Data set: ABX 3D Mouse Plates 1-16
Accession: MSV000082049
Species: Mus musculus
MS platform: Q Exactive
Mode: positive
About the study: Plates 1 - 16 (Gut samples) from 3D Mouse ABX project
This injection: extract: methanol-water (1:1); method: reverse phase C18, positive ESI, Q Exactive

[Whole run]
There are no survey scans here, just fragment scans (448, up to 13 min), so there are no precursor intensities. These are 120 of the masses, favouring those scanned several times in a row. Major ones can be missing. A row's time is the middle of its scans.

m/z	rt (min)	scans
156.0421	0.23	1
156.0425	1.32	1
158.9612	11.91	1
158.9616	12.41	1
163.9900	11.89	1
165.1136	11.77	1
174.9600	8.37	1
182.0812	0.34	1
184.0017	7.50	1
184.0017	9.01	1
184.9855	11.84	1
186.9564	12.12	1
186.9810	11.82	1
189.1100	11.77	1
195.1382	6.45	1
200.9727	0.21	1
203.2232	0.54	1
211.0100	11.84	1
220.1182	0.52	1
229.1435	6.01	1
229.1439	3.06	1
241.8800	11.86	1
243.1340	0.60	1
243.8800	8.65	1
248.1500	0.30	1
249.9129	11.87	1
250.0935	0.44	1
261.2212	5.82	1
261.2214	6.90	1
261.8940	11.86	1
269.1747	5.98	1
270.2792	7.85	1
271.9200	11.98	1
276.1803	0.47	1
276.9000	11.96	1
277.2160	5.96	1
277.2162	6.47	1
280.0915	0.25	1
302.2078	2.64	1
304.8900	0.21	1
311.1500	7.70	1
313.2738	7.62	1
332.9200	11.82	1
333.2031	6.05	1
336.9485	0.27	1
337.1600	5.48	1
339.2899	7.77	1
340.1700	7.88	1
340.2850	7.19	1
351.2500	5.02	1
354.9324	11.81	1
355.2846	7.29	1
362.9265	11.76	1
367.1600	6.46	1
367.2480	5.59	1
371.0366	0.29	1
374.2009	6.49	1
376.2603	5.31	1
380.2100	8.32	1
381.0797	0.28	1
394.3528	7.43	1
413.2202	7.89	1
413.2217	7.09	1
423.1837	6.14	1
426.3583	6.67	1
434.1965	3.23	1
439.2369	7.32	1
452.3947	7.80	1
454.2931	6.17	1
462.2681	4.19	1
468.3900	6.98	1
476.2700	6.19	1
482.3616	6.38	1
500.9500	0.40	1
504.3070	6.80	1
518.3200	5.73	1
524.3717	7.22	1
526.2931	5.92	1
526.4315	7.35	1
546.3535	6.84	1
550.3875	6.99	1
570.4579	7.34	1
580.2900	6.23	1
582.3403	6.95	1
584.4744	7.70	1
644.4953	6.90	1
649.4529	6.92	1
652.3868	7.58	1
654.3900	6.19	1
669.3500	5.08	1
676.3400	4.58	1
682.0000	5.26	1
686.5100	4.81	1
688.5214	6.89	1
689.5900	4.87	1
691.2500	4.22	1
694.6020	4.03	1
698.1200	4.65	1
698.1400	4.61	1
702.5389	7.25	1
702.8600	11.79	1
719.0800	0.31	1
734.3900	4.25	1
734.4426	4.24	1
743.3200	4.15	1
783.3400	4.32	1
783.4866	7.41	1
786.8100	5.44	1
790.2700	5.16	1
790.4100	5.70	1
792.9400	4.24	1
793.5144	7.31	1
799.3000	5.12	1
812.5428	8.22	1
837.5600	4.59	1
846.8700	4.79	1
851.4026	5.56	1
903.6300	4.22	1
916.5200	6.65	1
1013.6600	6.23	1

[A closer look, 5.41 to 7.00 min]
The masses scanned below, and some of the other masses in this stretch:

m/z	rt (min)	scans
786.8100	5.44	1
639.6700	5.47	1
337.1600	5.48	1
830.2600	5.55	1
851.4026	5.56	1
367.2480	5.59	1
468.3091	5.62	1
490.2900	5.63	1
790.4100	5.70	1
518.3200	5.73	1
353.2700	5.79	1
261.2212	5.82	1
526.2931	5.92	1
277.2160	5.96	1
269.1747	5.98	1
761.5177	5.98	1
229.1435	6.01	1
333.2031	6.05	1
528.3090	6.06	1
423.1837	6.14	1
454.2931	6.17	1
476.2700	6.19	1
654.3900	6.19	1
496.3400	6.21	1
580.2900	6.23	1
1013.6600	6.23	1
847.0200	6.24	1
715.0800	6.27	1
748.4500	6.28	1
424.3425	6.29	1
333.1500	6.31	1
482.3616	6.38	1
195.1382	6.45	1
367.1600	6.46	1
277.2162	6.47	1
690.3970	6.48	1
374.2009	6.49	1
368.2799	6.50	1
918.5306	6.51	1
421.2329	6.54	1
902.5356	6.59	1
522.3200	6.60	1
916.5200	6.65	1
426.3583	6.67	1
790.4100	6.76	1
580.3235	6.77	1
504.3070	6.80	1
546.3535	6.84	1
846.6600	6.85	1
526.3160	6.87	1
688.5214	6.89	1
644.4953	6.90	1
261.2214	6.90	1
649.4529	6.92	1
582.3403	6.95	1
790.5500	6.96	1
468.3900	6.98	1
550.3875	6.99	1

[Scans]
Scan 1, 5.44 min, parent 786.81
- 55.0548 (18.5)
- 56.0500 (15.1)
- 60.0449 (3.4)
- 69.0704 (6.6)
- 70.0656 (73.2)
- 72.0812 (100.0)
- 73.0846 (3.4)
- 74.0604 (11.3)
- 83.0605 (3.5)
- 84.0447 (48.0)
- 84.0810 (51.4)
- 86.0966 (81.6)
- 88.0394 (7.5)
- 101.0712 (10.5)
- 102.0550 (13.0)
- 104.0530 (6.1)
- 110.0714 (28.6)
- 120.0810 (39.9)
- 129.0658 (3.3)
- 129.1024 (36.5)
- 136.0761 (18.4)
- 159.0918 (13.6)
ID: By mass alone: 159.0918 C10H11N2+, 136.0761 C8H10NO+, 129.1024 C6H13N2O+, 120.0810 C8H10N+, 110.0714 C5H8N3+, 102.0550 C4H8NO2+, 101.0712 C4H9N2O+, 88.0394 C3H6NO2+, 86.0966 C5H12N+, 84.0810 C5H10N+, 84.0447 C4H6NO+, 74.0604 C3H8NO+, 72.0812 C4H10N+, 70.0656 C4H8N+, 69.0704 C5H9+, 56.0500 C3H6N+, 55.0548 C4H7+. Commonly read as 136.0761 (tyrosine immonium), 120.0810 (phenylalanine immonium), 110.0714 (histidine immonium), though other structures fit.

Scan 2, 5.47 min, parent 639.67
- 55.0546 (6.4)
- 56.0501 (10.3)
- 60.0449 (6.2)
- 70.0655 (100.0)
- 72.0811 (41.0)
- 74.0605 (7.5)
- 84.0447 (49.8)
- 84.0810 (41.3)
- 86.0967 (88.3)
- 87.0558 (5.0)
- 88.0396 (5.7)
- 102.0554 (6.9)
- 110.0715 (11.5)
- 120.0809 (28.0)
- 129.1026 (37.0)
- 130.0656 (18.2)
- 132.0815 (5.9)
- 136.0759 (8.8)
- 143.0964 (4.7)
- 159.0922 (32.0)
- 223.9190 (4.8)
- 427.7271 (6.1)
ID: By mass alone: 159.0922 C10H11N2+, 136.0759 C8H10NO+, 132.0815 C9H10N+, 130.0656 C9H8N+, 129.1026 C6H13N2O+, 120.0809 C8H10N+, 110.0715 C5H8N3+, 102.0554 C4H8NO2+, 88.0396 C3H6NO2+, 87.0558 C3H7N2O+, 86.0967 C5H12N+, 84.0810 C5H10N+, 84.0447 C4H6NO+, 74.0605 C3H8NO+, 72.0811 C4H10N+, 70.0655 C4H8N+, 60.0449 C2H6NO+, 56.0501 C3H6N+, 55.0546 C4H7+. Commonly read as 159.0922 (tryptophan immonium), 130.0656 (indole methylene), 120.0809 (phenylalanine immonium), though other structures fit.

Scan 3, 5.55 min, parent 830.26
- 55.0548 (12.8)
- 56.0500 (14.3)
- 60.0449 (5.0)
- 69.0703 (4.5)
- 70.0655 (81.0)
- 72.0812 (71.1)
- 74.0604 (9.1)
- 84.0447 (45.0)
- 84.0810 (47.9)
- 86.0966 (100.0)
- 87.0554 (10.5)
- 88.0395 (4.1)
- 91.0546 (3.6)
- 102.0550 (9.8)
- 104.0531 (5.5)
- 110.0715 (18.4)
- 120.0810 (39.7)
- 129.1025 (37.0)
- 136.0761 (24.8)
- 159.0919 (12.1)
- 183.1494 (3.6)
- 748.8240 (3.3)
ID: By mass alone: 159.0919 C10H11N2+, 136.0761 C8H10NO+, 129.1025 C6H13N2O+, 120.0810 C8H10N+, 110.0715 C5H8N3+, 102.0550 C4H8NO2+, 87.0554 C3H7N2O+, 86.0966 C5H12N+, 84.0810 C5H10N+, 84.0447 C4H6NO+, 74.0604 C3H8NO+, 72.0812 C4H10N+, 70.0655 C4H8N+, 60.0449 C2H6NO+, 56.0500 C3H6N+, 55.0548 C4H7+. Commonly read as 136.0761 (tyrosine immonium), 120.0810 (phenylalanine immonium), 110.0715 (histidine immonium), though other structures fit.

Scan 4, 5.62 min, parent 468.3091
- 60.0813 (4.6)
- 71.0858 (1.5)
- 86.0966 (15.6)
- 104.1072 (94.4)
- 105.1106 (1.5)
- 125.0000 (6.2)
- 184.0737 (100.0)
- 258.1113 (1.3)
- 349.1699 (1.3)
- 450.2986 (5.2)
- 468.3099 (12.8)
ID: Lipid: LPC 14:0 (C22H46NO7P, [M+H]+).
Fragment ions: 60.0813 = C3H10N+; 86.0966 = C5H12N+; 104.1072 = C5H14NO+; 125.0000 = C2H6O4P+; 184.0737 = C5H15NO4P+; 450.2986 = C22H45NO6P+ (H2O lost); 468.3099 = precursor

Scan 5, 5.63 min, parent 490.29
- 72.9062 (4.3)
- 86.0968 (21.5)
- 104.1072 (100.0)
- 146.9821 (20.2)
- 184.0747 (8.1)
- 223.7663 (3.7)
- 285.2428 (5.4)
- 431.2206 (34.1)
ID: Appears at about the same time as scan 4, and together they fit one molecule, C22H46NO7P, as [M+H]+ there and [M+Na]+ here. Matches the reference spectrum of LPC 14:0: C22H46NO7P, ion [M+Na]+.
Fragment ions: 86.0968 = C5H12N+; 104.1072 = C5H14NO+; 146.9821 = C2H5NaO4P+; 285.2428 = C17H33O3+

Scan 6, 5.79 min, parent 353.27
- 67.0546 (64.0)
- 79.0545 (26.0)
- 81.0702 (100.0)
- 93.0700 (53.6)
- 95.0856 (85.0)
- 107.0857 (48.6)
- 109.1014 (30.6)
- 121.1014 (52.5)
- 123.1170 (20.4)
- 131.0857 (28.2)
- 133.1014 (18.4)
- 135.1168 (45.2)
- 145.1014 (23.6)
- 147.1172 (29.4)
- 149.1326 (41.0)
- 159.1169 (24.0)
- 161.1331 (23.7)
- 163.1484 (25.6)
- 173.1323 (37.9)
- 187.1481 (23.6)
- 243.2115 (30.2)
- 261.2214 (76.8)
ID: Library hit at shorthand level: MG 18:3 | C21H36O4 | [M+H]+.
Fragment ions: 67.0546 = C5H7+; 79.0545 = C6H7+; 81.0702 = C6H9+; 93.0700 = C7H9+; 95.0856 = C7H11+; 107.0857 = C8H11+; 109.1014 = C8H13+; 121.1014 = C9H13+; 123.1170 = C9H15+; 131.0857 = C10H11+; 133.1014 = C10H13+; 135.1168 = C10H15+; 145.1014 = C11H13+; 147.1172 = C11H15+; 149.1326 = C11H17+; 159.1169 = C12H15+; 161.1331 = C12H17+; 163.1484 = C12H19+; 173.1323 = C13H17+; 187.1481 = C14H19+; 243.2115 = C18H27+; 261.2214 = C18H29O+ (C3H8O3 lost)

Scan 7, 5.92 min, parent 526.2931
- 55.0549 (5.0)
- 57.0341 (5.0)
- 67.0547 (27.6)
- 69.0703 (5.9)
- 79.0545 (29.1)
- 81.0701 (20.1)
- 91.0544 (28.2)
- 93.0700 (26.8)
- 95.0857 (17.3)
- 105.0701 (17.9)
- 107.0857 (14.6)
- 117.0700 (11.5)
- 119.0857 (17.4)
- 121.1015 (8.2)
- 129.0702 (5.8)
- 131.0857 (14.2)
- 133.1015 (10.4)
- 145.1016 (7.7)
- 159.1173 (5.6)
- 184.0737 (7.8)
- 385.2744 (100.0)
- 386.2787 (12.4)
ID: Formula only (level 4): ion C27H45NO7P+; adduct uncertain.
Fragment ions: 55.0549 = C4H7+; 57.0341 = C3H5O+; 67.0547 = C5H7+; 69.0703 = C5H9+; 79.0545 = C6H7+; 81.0701 = C6H9+; 91.0544 = C7H7+; 93.0700 = C7H9+; 95.0857 = C7H11+; 105.0701 = C8H9+; 107.0857 = C8H11+; 117.0700 = C9H9+; 119.0857 = C9H11+; 121.1015 = C9H13+; 129.0702 = C10H9+; 131.0857 = C10H11+; 133.1015 = C10H13+; 145.1016 = C11H13+; 159.1173 = C12H15+; 184.0737 = C5H15NO4P+; 385.2744 = C25H37O3+

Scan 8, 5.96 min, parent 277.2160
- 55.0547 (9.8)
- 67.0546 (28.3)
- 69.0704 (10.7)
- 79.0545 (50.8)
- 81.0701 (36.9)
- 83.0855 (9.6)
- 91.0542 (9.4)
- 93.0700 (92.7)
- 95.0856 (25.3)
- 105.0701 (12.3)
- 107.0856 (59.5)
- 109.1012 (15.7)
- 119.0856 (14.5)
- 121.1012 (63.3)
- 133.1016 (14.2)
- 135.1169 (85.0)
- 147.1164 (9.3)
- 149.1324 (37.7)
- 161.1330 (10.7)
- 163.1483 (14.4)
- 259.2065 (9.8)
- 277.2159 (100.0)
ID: Lipid FA 18:3;O (C18H30O3, [M+H-H2O]+), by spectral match.
Fragment ions: 55.0547 = C4H7+; 67.0546 = C5H7+; 69.0704 = C5H9+; 79.0545 = C6H7+; 81.0701 = C6H9+; 83.0855 = C6H11+; 91.0542 = C7H7+; 93.0700 = C7H9+; 95.0856 = C7H11+; 105.0701 = C8H9+; 107.0856 = C8H11+; 109.1012 = C8H13+; 119.0856 = C9H11+; 121.1012 = C9H13+; 133.1016 = C10H13+; 135.1169 = C10H15+; 147.1164 = C11H15+; 149.1324 = C11H17+; 161.1330 = C12H17+; 163.1483 = C12H19+; 259.2065 = C18H27O+ (H2O lost); 277.2159 = precursor

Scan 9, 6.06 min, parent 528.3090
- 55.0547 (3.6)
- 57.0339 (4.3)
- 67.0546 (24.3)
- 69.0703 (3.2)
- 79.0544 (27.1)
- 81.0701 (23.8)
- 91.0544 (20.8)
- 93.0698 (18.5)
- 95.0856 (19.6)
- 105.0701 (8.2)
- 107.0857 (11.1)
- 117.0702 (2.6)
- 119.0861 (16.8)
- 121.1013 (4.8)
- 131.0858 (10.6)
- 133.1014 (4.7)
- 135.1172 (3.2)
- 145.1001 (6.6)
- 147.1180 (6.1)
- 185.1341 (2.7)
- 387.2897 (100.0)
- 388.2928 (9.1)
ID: LPE 22:5, C27H46NO7P, [M+H]+; lysophosphatidylethanolamine by its class-specific fragments.
Fragment ions: 57.0339 = C3H5O+; 67.0546 = C5H7+; 79.0544 = C6H7+; 81.0701 = C6H9+; 91.0544 = C7H7+; 93.0698 = C7H9+; 95.0856 = C7H11+; 105.0701 = C8H9+; 107.0857 = C8H11+; 119.0861 = C9H11+; 121.1013 = C9H13+; 131.0858 = C10H11+; 133.1014 = C10H13+; 387.2897 = C25H39O3+

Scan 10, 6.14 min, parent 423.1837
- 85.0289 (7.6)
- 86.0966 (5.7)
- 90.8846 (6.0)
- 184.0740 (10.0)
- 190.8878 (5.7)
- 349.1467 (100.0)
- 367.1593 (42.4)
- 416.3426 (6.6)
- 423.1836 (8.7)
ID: By mass alone: 86.0966 C5H12N+, 85.0289 C4H5O2+.

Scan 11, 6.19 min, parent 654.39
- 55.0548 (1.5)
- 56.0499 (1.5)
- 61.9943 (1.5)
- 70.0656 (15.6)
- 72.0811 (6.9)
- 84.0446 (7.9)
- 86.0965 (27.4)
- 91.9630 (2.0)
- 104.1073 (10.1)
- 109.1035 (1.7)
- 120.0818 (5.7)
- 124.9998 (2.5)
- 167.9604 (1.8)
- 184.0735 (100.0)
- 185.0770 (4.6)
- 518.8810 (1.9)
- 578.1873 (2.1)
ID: By mass alone: 104.1073 C5H14NO+, 86.0965 C5H12N+, 84.0446 C4H6NO+, 72.0811 C4H10N+, 70.0656 C4H8N+. Commonly read as 70.0656 (proline immonium), though other structures fit.

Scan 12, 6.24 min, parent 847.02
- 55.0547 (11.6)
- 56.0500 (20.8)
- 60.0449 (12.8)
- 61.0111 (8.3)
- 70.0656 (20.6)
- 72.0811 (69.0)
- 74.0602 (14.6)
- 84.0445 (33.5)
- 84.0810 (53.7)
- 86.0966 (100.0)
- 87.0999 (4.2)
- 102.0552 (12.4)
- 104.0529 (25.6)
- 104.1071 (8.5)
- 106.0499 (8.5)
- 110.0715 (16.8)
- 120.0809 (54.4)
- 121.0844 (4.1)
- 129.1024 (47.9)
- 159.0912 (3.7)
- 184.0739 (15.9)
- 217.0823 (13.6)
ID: By mass alone: 129.1024 C6H13N2O+, 120.0809 C8H10N+, 110.0715 C5H8N3+, 106.0499 C3H8NO3+, 104.1071 C5H14NO+, 102.0552 C4H8NO2+, 86.0966 C5H12N+, 84.0810 C5H10N+, 84.0445 C4H6NO+, 74.0602 C3H8NO+, 72.0811 C4H10N+, 70.0656 C4H8N+, 60.0449 C2H6NO+, 56.0500 C3H6N+, 55.0547 C4H7+. Commonly read as 120.0809 (phenylalanine immonium), 110.0715 (histidine immonium), 84.0810 (lysine or pipecolate immonium), though other structures fit.

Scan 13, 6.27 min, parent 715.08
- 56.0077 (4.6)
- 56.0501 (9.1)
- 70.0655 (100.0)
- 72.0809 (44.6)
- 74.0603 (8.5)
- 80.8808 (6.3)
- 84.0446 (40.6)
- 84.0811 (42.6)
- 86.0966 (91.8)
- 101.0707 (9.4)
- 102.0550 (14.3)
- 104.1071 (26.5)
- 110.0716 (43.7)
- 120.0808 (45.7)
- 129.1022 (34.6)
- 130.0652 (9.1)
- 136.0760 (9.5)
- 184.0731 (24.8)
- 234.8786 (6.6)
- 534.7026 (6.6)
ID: By mass alone: 136.0760 C8H10NO+, 130.0652 C9H8N+, 129.1022 C6H13N2O+, 120.0808 C8H10N+, 110.0716 C5H8N3+, 104.1071 C5H14NO+, 102.0550 C4H8NO2+, 101.0707 C4H9N2O+, 86.0966 C5H12N+, 84.0811 C5H10N+, 84.0446 C4H6NO+, 74.0603 C3H8NO+, 72.0809 C4H10N+, 70.0655 C4H8N+, 56.0501 C3H6N+. Commonly read as 120.0808 (phenylalanine immonium), 110.0716 (histidine immonium), 104.1071 (choline), though other structures fit.

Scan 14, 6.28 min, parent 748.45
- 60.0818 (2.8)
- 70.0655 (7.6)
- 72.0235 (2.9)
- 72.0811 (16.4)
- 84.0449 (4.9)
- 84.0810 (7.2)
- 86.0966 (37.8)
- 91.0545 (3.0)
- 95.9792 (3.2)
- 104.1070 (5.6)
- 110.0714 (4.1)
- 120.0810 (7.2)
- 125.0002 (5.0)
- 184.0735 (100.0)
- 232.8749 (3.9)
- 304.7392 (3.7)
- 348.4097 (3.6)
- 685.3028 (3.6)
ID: By mass alone: 120.0810 C8H10N+, 104.1070 C5H14NO+, 86.0966 C5H12N+, 84.0810 C5H10N+, 72.0811 C4H10N+, 70.0655 C4H8N+.

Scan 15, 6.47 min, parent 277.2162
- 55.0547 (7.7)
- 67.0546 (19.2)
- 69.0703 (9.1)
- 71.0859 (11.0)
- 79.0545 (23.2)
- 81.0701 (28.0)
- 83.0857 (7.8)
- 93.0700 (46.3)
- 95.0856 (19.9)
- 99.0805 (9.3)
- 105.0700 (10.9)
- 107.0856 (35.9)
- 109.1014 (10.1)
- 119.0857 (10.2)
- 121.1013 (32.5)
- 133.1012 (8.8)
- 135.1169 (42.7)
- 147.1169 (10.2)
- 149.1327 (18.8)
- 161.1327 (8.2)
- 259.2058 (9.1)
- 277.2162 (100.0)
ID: C18H28O2, seen as [M+H]+: FA 18:4.
Fragment ions: 55.0547 = C4H7+; 67.0546 = C5H7+; 69.0703 = C5H9+; 71.0859 = C5H11+; 79.0545 = C6H7+; 81.0701 = C6H9+; 83.0857 = C6H11+; 93.0700 = C7H9+; 95.0856 = C7H11+; 99.0805 = C6H11O+; 105.0700 = C8H9+; 107.0856 = C8H11+; 109.1014 = C8H13+; 119.0857 = C9H11+; 121.1013 = C9H13+; 133.1012 = C10H13+; 135.1169 = C10H15+; 147.1169 = C11H15+; 149.1327 = C11H17+; 161.1327 = C12H17+; 259.2058 = C18H27O+ (H2O lost); 277.2162 = precursor

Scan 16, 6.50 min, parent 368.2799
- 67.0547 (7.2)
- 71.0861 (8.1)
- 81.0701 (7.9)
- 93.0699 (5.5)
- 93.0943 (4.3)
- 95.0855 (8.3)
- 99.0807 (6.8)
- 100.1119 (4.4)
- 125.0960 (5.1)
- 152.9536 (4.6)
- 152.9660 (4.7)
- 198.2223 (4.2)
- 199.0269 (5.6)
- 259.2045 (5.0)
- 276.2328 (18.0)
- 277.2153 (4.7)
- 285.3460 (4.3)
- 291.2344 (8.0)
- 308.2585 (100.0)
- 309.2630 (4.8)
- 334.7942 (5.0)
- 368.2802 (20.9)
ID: By mass alone: 125.0960 C8H13O+, 99.0807 C6H11O+, 95.0855 C7H11+, 93.0699 C7H9+, 81.0701 C6H9+, 71.0861 C5H11+, 67.0547 C5H7+.

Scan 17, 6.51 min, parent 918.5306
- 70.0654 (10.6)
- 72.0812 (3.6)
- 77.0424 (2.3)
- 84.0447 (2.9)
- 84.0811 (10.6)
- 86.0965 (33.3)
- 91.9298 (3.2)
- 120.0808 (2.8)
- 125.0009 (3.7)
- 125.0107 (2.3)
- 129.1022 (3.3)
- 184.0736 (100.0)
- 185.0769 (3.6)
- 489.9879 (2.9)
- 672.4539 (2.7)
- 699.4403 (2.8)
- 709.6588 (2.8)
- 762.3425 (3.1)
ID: By mass alone: 86.0965 C5H12N+, 84.0811 C5H10N+, 70.0654 C4H8N+.

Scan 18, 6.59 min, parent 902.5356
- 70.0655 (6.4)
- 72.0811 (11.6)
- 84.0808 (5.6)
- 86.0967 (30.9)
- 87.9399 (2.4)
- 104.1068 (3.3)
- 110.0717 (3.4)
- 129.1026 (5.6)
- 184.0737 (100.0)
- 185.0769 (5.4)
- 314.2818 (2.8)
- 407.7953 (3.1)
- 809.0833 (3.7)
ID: By mass alone: 129.1026 C6H13N2O+, 86.0967 C5H12N+, 84.0808 C5H10N+, 72.0811 C4H10N+, 70.0655 C4H8N+.

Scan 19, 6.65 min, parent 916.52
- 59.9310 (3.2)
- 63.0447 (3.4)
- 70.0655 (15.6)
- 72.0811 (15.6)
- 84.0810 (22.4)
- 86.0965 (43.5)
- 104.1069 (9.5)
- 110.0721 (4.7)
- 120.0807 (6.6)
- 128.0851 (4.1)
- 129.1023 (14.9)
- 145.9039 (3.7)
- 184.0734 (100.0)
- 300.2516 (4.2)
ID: By mass alone: 129.1023 C6H13N2O+, 120.0807 C8H10N+, 104.1069 C5H14NO+, 86.0965 C5H12N+, 84.0810 C5H10N+, 72.0811 C4H10N+, 70.0655 C4H8N+. Commonly read as 84.0810 (lysine or pipecolate immonium), 70.0655 (proline immonium), though other structures fit.

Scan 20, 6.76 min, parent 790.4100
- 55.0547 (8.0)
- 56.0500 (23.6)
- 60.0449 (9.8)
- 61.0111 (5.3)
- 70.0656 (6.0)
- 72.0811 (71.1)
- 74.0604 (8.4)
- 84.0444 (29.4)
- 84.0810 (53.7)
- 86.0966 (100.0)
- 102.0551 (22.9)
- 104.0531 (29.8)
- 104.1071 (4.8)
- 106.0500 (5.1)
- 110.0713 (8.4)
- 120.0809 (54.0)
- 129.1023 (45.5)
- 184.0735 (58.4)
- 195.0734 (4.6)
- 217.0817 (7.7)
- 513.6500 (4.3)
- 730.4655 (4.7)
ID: By mass alone: 129.1023 C6H13N2O+, 120.0809 C8H10N+, 110.0713 C5H8N3+, 106.0500 C3H8NO3+, 102.0551 C4H8NO2+, 86.0966 C5H12N+, 84.0810 C5H10N+, 84.0444 C4H6NO+, 74.0604 C3H8NO+, 72.0811 C4H10N+, 70.0656 C4H8N+, 60.0449 C2H6NO+, 56.0500 C3H6N+, 55.0547 C4H7+. Commonly read as 120.0809 (phenylalanine immonium), 84.0810 (lysine or pipecolate immonium), 84.0444 (glutamate or glutamine fragment), though other structures fit.

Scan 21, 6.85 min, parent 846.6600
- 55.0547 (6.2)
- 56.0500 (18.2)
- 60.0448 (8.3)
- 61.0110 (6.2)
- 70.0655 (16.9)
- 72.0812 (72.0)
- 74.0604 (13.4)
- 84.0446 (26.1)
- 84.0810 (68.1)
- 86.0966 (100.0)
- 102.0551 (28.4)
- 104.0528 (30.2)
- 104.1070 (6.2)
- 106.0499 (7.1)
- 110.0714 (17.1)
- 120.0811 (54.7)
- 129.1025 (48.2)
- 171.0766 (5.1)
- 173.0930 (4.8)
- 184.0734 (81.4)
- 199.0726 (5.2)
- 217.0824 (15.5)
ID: By mass alone: 171.0766 C7H11N2O3+, 129.1025 C6H13N2O+, 120.0811 C8H10N+, 110.0714 C5H8N3+, 106.0499 C3H8NO3+, 104.1070 C5H14NO+, 102.0551 C4H8NO2+, 86.0966 C5H12N+, 84.0810 C5H10N+, 84.0446 C4H6NO+, 74.0604 C3H8NO+, 72.0812 C4H10N+, 70.0655 C4H8N+, 60.0448 C2H6NO+, 56.0500 C3H6N+, 55.0547 C4H7+. Commonly read as 120.0811 (phenylalanine immonium), 110.0714 (histidine immonium), 84.0810 (lysine or pipecolate immonium), though other structures fit.

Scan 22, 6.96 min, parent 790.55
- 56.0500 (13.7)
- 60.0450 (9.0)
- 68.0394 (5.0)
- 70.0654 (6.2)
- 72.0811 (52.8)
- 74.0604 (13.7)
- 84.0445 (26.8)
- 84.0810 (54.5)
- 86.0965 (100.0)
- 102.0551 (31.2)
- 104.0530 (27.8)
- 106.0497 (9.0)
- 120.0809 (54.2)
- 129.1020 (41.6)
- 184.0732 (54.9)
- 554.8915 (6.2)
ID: By mass alone: 120.0809 C8H10N+, 106.0497 C3H8NO3+, 102.0551 C4H8NO2+, 86.0965 C5H12N+, 84.0810 C5H10N+, 84.0445 C4H6NO+, 74.0604 C3H8NO+, 72.0811 C4H10N+, 70.0654 C4H8N+, 60.0450 C2H6NO+, 56.0500 C3H6N+. Commonly read as 120.0809 (phenylalanine immonium), 84.0810 (lysine or pipecolate immonium), 84.0445 (glutamate or glutamine fragment), though other structures fit.

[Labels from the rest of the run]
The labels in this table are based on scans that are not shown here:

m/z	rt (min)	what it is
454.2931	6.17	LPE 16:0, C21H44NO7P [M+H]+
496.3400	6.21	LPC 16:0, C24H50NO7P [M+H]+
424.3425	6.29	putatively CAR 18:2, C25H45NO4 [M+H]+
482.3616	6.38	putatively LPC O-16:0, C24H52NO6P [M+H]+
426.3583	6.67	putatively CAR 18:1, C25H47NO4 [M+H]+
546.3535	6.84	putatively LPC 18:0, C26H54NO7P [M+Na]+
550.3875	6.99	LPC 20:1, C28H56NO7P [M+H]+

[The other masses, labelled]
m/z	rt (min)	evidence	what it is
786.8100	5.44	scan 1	unlabelled
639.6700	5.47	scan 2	unlabelled
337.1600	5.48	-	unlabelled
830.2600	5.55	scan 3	unlabelled
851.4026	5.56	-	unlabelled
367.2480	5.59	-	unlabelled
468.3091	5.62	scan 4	LPC 14:0, C22H46NO7P [M+H]+
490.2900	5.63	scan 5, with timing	probably [M+Na]+ of the molecule that gives 468.3091 (LPC 14:0)
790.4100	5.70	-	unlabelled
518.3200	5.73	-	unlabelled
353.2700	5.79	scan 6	putatively MG 18:3, C21H36O4 [M+H]+
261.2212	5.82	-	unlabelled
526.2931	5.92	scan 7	C27H45NO7P+
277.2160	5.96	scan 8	putatively FA 18:3;O, C18H30O3 [M+H-H2O]+
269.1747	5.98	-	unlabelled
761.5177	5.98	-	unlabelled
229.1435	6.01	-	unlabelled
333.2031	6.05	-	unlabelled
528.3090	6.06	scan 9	LPE 22:5, C27H46NO7P [M+H]+
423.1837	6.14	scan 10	unlabelled
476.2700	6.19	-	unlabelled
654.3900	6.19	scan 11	unlabelled
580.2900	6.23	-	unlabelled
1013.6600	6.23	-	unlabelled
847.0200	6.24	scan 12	unlabelled
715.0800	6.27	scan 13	unlabelled
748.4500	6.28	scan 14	unlabelled
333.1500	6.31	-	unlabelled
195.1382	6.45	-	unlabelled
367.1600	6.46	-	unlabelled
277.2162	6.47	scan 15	putatively FA 18:4, C18H28O2 [M+H]+
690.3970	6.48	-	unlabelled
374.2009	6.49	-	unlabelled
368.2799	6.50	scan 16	unlabelled
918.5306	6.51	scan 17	unlabelled
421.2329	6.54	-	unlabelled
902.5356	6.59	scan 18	unlabelled
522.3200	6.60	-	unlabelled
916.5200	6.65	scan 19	unlabelled
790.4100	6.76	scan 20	unlabelled
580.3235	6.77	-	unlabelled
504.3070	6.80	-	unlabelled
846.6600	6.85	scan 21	unlabelled
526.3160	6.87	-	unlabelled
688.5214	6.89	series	likely an ethoxylated polymer, in a series with steps of C2H4O
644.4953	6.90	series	likely an ethoxylated polymer, in a series with steps of C2H4O
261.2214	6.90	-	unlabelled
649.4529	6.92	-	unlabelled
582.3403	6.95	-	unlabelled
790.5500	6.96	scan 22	unlabelled
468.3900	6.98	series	likely an ethoxylated polymer, in a series with steps of C2H4O

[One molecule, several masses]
- At 5.62 min, 2 masses probably come from one molecule, LPC 14:0 (C22H46NO7P): 468.3091 [M+H]+ and 490.2900 [M+Na]+.